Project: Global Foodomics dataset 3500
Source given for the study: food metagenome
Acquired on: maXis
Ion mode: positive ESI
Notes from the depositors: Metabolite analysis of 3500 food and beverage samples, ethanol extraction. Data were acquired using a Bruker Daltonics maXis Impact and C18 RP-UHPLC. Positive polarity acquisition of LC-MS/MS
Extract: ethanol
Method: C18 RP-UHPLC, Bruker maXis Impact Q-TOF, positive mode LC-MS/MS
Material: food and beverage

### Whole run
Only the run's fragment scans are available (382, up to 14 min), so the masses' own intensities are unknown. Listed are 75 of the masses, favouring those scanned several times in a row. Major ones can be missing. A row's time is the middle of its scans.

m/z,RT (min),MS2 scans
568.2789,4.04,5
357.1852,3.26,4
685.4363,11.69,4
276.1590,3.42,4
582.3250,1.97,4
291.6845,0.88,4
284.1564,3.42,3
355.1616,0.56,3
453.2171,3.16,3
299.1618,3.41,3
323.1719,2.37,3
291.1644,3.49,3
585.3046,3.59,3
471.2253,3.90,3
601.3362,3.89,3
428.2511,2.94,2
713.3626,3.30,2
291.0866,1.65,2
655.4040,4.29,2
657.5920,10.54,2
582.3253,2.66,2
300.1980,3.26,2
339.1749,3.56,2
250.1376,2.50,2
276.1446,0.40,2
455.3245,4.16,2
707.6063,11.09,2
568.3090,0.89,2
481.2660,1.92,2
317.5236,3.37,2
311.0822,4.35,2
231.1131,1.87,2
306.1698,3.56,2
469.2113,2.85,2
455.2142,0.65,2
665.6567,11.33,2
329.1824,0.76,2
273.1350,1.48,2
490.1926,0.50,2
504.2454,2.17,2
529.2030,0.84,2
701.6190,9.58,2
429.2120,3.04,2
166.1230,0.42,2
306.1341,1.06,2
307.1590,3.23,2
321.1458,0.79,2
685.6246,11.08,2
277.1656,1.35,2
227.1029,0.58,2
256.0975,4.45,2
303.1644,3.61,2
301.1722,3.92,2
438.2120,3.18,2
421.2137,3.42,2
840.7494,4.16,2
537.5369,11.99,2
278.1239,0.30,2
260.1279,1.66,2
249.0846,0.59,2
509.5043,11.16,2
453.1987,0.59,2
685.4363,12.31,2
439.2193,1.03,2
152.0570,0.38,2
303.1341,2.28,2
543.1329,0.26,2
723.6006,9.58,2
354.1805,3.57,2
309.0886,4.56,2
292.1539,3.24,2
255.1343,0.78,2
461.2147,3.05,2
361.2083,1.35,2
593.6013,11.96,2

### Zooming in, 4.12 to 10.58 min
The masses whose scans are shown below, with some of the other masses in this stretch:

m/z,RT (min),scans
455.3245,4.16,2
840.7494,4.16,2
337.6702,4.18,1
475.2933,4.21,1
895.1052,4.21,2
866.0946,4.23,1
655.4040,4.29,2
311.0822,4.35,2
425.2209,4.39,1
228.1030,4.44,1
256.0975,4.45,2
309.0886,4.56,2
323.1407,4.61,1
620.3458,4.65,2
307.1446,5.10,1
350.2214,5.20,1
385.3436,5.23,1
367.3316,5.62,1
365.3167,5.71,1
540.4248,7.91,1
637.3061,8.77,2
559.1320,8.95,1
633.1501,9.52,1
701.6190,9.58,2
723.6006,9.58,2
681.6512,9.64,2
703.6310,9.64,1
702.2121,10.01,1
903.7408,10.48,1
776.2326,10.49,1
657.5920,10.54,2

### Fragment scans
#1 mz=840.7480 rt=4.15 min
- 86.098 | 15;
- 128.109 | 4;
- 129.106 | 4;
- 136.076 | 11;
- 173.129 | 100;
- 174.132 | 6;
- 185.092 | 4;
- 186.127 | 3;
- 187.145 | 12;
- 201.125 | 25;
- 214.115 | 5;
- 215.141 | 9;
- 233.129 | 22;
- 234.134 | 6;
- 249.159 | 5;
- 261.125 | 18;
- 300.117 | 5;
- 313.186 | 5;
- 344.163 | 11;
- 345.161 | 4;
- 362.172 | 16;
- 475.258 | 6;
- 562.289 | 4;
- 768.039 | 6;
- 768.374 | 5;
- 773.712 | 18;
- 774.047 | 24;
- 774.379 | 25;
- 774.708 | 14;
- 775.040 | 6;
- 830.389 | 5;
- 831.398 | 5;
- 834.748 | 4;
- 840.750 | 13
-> By mass alone: 173.129 C8H17N2O2+, 136.076 C8H10NO+. No formula scored well. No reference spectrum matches.

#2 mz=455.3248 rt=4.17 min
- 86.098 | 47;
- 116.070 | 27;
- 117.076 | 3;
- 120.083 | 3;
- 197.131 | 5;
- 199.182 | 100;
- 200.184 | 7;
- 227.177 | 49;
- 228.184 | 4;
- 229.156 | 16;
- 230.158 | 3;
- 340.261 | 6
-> C23H43N4O5+; most likely C23H42N4O5 as [M+H]+. No structure assigned. Confidence 0.90. Class: Polypeptides. A better scan would help confirm this.

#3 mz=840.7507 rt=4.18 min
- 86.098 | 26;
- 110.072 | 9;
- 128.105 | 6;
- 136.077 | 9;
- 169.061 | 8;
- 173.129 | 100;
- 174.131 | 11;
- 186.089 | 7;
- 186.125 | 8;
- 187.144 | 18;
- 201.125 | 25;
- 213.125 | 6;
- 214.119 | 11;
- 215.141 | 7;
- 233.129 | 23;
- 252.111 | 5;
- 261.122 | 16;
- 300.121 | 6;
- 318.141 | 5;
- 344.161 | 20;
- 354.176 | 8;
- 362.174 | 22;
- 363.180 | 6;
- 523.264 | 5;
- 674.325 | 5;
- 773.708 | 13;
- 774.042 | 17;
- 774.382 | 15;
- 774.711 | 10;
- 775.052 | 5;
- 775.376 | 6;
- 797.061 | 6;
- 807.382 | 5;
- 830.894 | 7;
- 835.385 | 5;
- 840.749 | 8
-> By mass alone: 173.129 C8H17N2O2+, 169.061 C7H9N2O3+, 136.077 C8H10NO+, 110.072 C5H8N3+. No formula scored well. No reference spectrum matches.

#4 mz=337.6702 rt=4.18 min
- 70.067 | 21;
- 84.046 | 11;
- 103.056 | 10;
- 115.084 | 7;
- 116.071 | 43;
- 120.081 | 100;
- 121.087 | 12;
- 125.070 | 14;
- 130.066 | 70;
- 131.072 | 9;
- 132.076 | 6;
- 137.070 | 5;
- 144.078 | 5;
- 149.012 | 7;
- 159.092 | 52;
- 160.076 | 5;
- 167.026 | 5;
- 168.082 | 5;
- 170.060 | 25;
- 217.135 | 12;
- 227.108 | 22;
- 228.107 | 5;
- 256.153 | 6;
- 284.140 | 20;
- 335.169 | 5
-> By mass alone: 130.066 C9H8N+, 120.081 C8H10N+, 116.071 C5H10NO2+. Possible markers: 130.066 (indole methylene), 120.081 (phenylalanine immonium). No formula scored well. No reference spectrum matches.

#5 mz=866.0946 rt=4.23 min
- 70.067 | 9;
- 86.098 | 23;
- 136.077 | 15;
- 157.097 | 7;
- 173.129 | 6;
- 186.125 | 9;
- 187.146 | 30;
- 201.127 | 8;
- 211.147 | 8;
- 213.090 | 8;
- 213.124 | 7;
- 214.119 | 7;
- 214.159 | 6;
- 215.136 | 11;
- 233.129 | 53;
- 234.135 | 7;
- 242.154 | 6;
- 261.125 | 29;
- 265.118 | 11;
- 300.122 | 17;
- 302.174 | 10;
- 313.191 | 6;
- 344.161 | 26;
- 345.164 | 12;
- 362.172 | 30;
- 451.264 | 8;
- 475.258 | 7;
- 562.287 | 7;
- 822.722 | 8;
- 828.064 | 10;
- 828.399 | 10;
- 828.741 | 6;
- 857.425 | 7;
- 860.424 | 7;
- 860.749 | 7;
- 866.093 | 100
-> By mass alone: 173.129 C8H17N2O2+, 157.097 C7H13N2O2+, 136.077 C8H10NO+. Possible markers: 136.077 (tyrosine immonium). No formula scored well. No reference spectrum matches.

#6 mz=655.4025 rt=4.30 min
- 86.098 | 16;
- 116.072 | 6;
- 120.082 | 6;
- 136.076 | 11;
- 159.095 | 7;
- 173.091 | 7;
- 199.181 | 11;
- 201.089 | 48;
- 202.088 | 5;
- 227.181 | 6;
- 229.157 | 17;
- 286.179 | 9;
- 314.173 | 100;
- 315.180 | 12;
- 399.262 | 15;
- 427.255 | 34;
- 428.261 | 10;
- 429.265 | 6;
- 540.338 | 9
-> By mass alone: 136.076 C8H10NO+, 120.082 C8H10N+. No formula scored well. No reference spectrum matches.

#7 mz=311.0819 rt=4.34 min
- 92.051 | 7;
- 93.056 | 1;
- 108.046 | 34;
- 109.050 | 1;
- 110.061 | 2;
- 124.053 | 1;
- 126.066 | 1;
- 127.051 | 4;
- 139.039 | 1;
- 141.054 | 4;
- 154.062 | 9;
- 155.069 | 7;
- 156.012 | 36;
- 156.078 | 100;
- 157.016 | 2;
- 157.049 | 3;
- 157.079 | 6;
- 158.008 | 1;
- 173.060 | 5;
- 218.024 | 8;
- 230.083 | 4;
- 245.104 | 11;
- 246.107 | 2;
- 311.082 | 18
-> Assigned product ions: 156.078 C6H10N3O2+, 156.012 C6H6NO2S+. [M+H]+ of C12H14N4O4S, probably Sulfadimethoxine, COc1cc(NS(=O)(=O)c2ccc(N)cc2)nc(OC)n1. Confidence 0.79. Class: Benzene and substituted derivatives.
Ranked candidates for C12H14N4O4S [M+H]+:
- Sulfadimethoxine, COc1cc(NS(=O)(=O)c2ccc(N)cc2)nc(OC)n1, p=0.79
- sulphamoprine, COc1cc(OC)nc(NS(=O)(=O)c2ccc(N)cc2)n1, p=0.09
- Sulfadoxine, COc1ncnc(NS(=O)(=O)c2ccc(N)cc2)c1OC, p=0.05
- something else, p=0.07

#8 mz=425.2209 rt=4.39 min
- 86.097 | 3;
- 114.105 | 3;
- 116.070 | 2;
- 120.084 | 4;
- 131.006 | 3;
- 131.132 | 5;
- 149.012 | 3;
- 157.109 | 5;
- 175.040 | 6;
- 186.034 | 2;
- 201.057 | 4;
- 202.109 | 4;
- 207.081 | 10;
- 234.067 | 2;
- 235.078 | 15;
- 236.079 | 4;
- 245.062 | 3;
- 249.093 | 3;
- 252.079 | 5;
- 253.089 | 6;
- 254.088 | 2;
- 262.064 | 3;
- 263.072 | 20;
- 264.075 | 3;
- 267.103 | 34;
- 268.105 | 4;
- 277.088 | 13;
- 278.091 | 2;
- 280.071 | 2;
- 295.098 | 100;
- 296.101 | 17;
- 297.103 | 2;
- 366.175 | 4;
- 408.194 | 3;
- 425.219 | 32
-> Assigned ions: 295.098 C18H15O4+, 267.103 C17H15O3+. C23H29N4O4+; most likely C23H28N4O4 as [M+H]+. No structure assigned. Confidence 0.86.

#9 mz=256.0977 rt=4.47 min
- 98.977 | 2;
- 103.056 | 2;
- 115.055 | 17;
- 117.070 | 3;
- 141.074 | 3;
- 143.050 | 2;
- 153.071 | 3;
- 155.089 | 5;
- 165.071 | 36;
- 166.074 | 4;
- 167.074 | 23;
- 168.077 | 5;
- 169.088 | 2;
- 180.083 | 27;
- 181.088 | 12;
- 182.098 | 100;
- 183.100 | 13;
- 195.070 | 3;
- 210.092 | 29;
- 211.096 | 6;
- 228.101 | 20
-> Mass differences fit CH2O2 to 210.092, C2H2O3 to 182.098. Best ion formula, uncertain: C15H14NO3+. A better scan would help confirm this. Confidence 0.87.
Ranked candidates for C15H13NO3 [M+H]+:
- O=Cc1ccc2n1C(Cc1ccccc1)C(=O)OC2, p=0.25
- something else, p=0.75

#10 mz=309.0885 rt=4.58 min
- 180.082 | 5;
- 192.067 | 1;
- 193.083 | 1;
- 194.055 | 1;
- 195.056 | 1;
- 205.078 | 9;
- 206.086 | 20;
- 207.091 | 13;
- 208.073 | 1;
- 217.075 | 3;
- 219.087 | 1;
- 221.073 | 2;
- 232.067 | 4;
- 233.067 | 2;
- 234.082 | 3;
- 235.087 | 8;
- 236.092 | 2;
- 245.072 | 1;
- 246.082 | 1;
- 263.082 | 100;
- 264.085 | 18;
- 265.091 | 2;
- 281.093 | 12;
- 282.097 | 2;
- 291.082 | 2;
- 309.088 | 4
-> Mass differences fit CH2O2 to 263.082. Fragments: 263.082 C16H11N2O2+, 207.091 C14H11N2+. [M+H]+ of C17H12N2O4, probably Flazin, O=C(O)c1cc2c([nH]c3ccccc32)c(-c2ccc(CO)o2)n1. Confidence 0.81. Class: Harmala alkaloids.
Ranked candidates for C17H12N2O4 [M+H]+:
- Flazin, O=C(O)c1cc2c([nH]c3ccccc32)c(-c2ccc(CO)o2)n1, p=0.81
- something else, p=0.19

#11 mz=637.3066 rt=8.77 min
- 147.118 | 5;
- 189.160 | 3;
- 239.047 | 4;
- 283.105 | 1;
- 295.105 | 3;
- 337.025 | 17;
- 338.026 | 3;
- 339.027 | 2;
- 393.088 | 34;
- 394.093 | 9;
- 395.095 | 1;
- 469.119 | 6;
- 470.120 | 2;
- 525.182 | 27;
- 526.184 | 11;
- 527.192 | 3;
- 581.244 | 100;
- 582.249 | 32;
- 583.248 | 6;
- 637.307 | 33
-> Mass differences fit C4H8 to 581.244. Fragments: 581.244 C29H43O8P2+, 393.088 C15H23O8P2+. Best ion formula, uncertain: C33H51O8P2+. Confidence 0.58.
Ranked candidates for C33H50O8P2 [M+H]+:
- CC(C)(C)c1ccc(OP2(=O)OCC3(CO2)COP(=O)(Oc2ccc(C(C)(C)C)cc2C(C)(C)C)OC3)c(C(C)(C)C)c1, p=0.47
- something else, p=0.53

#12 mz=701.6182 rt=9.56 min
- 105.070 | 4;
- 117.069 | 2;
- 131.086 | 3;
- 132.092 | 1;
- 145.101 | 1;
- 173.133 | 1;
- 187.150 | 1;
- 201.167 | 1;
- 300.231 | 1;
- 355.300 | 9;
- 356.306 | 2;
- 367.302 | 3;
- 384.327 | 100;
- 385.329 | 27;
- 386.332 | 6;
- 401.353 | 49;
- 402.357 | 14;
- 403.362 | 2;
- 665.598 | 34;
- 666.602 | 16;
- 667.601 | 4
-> Mass differences fit 2 H2O to 665.598. Assigned ions: 665.598 C44H77N2O2+, 401.353 C26H45N2O+, 384.327 C26H42NO+. Best ion formula, uncertain: C44H81N2O4+. Confidence 0.67. Class: Fatty Acyls.
Ranked candidates for C44H80N2O4 [M+H]+:
- CCCCCCC(O)CCCCCCCCCCC(=O)NCc1cccc(CNC(=O)CCCCCCCCCCC(O)CCCCCC)c1, p=0.28
- CCCCCCC(O)CCCCCCCCCCC(=O)NCc1ccc(CNC(=O)CCCCCCCCCCC(O)CCCCCC)cc1, p=0.17
- CCCCCCCC(O)CCCCCCCCCC(=O)NCc1cccc(CNC(=O)CCCCCCCCCC(O)CCCCCCC)c1, p=0.03
- something else, p=0.52

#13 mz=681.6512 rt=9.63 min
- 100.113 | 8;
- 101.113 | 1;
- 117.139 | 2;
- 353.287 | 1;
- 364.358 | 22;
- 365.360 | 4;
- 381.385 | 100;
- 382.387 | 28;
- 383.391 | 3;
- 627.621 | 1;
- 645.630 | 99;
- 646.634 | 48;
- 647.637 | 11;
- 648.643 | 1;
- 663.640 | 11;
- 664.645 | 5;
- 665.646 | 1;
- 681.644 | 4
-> Mass differences fit H2O to 663.640, 2 H2O to 645.630. Fragments: 663.640 C42H83N2O3+, 645.630 C42H81N2O2+, 381.385 C24H49N2O+, 364.358 C24H46NO+, 100.113 C6H14N+. [M+H]+ of C42H84N2O4; a weak lead is CCCCCCC(O)CCCCCCCCCCC(=O)NCCCCCCNC(=O)CCCCCCCCCCC(O)CCCCCC or something close to it. Confidence 0.51. Class: Fatty Acyls.

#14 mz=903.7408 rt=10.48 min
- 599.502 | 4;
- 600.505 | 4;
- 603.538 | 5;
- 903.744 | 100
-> Fragment formulas: 603.538 C39H71O4+, 599.502 C37H68NaO4+. C57H100NaO6+; most likely C57H100O6 as [M+Na]+. No structure assigned. Confidence 0.78. Class: Glycerolipids.

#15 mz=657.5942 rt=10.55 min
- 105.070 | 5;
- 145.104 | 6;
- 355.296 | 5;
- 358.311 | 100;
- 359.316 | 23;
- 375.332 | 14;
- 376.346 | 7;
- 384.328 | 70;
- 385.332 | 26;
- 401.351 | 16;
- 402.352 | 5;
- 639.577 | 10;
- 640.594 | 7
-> Fragments: 384.328 C26H42NO+, 358.311 C24H40NO+, 355.296 C20H39N2O3+, 105.070 C8H9+. Best ion formula, uncertain: C42H77N2O3+. Confidence 0.61.

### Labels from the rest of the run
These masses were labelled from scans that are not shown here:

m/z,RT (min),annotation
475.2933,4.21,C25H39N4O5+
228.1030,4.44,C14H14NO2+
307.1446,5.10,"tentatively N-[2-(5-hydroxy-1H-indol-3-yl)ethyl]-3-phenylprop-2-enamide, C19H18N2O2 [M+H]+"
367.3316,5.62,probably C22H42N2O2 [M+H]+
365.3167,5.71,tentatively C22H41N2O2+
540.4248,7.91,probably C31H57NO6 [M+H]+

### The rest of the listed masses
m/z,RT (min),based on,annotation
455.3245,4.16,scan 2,probably C23H42N4O5 [M+H]+
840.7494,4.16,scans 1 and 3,unknown
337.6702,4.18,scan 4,unknown
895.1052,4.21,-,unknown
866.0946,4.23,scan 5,unknown
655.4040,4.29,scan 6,unknown
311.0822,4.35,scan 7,"likely Sulfadimethoxine, C12H14N4O4S [M+H]+, often an added standard"
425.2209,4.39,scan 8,probably C23H28N4O4 [M+H]+
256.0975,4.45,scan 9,tentatively C15H14NO3+
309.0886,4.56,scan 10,"likely Flazin, C17H12N2O4 [M+H]+"
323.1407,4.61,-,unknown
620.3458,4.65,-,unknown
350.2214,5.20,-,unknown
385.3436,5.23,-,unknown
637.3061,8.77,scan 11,tentatively C33H51O8P2+
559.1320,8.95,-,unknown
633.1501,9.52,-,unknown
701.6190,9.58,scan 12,tentatively C44H81N2O4+
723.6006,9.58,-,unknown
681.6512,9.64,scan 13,"tentatively CCCCCCC(O)CCCCCCCCCCC(=O)NCCCCCCNC(=O)CCCCCCCCCCC(O)CCCCCC or an isomer, C42H84N2O4 [M+H]+, usually a lab contaminant"
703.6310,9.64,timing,"probably [M+Na]+ of the molecule that gives 681.6512 (C42H84N2O4), usually a lab contaminant"
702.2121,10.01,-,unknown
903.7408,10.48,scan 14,probably C57H100O6 [M+Na]+
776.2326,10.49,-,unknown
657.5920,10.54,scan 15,tentatively C42H77N2O3+

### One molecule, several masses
- At 9.64 min, 2 masses probably come from one molecule, tentatively CCCCCCC(O)CCCCCCCCCCC(=O)NCCCCCCNC(=O)CCCCCCCCCCC(O)CCCCCC or an isomer (C42H84N2O4), usually a lab contaminant: 681.6512 [M+H]+ and 703.6310 [M+Na]+.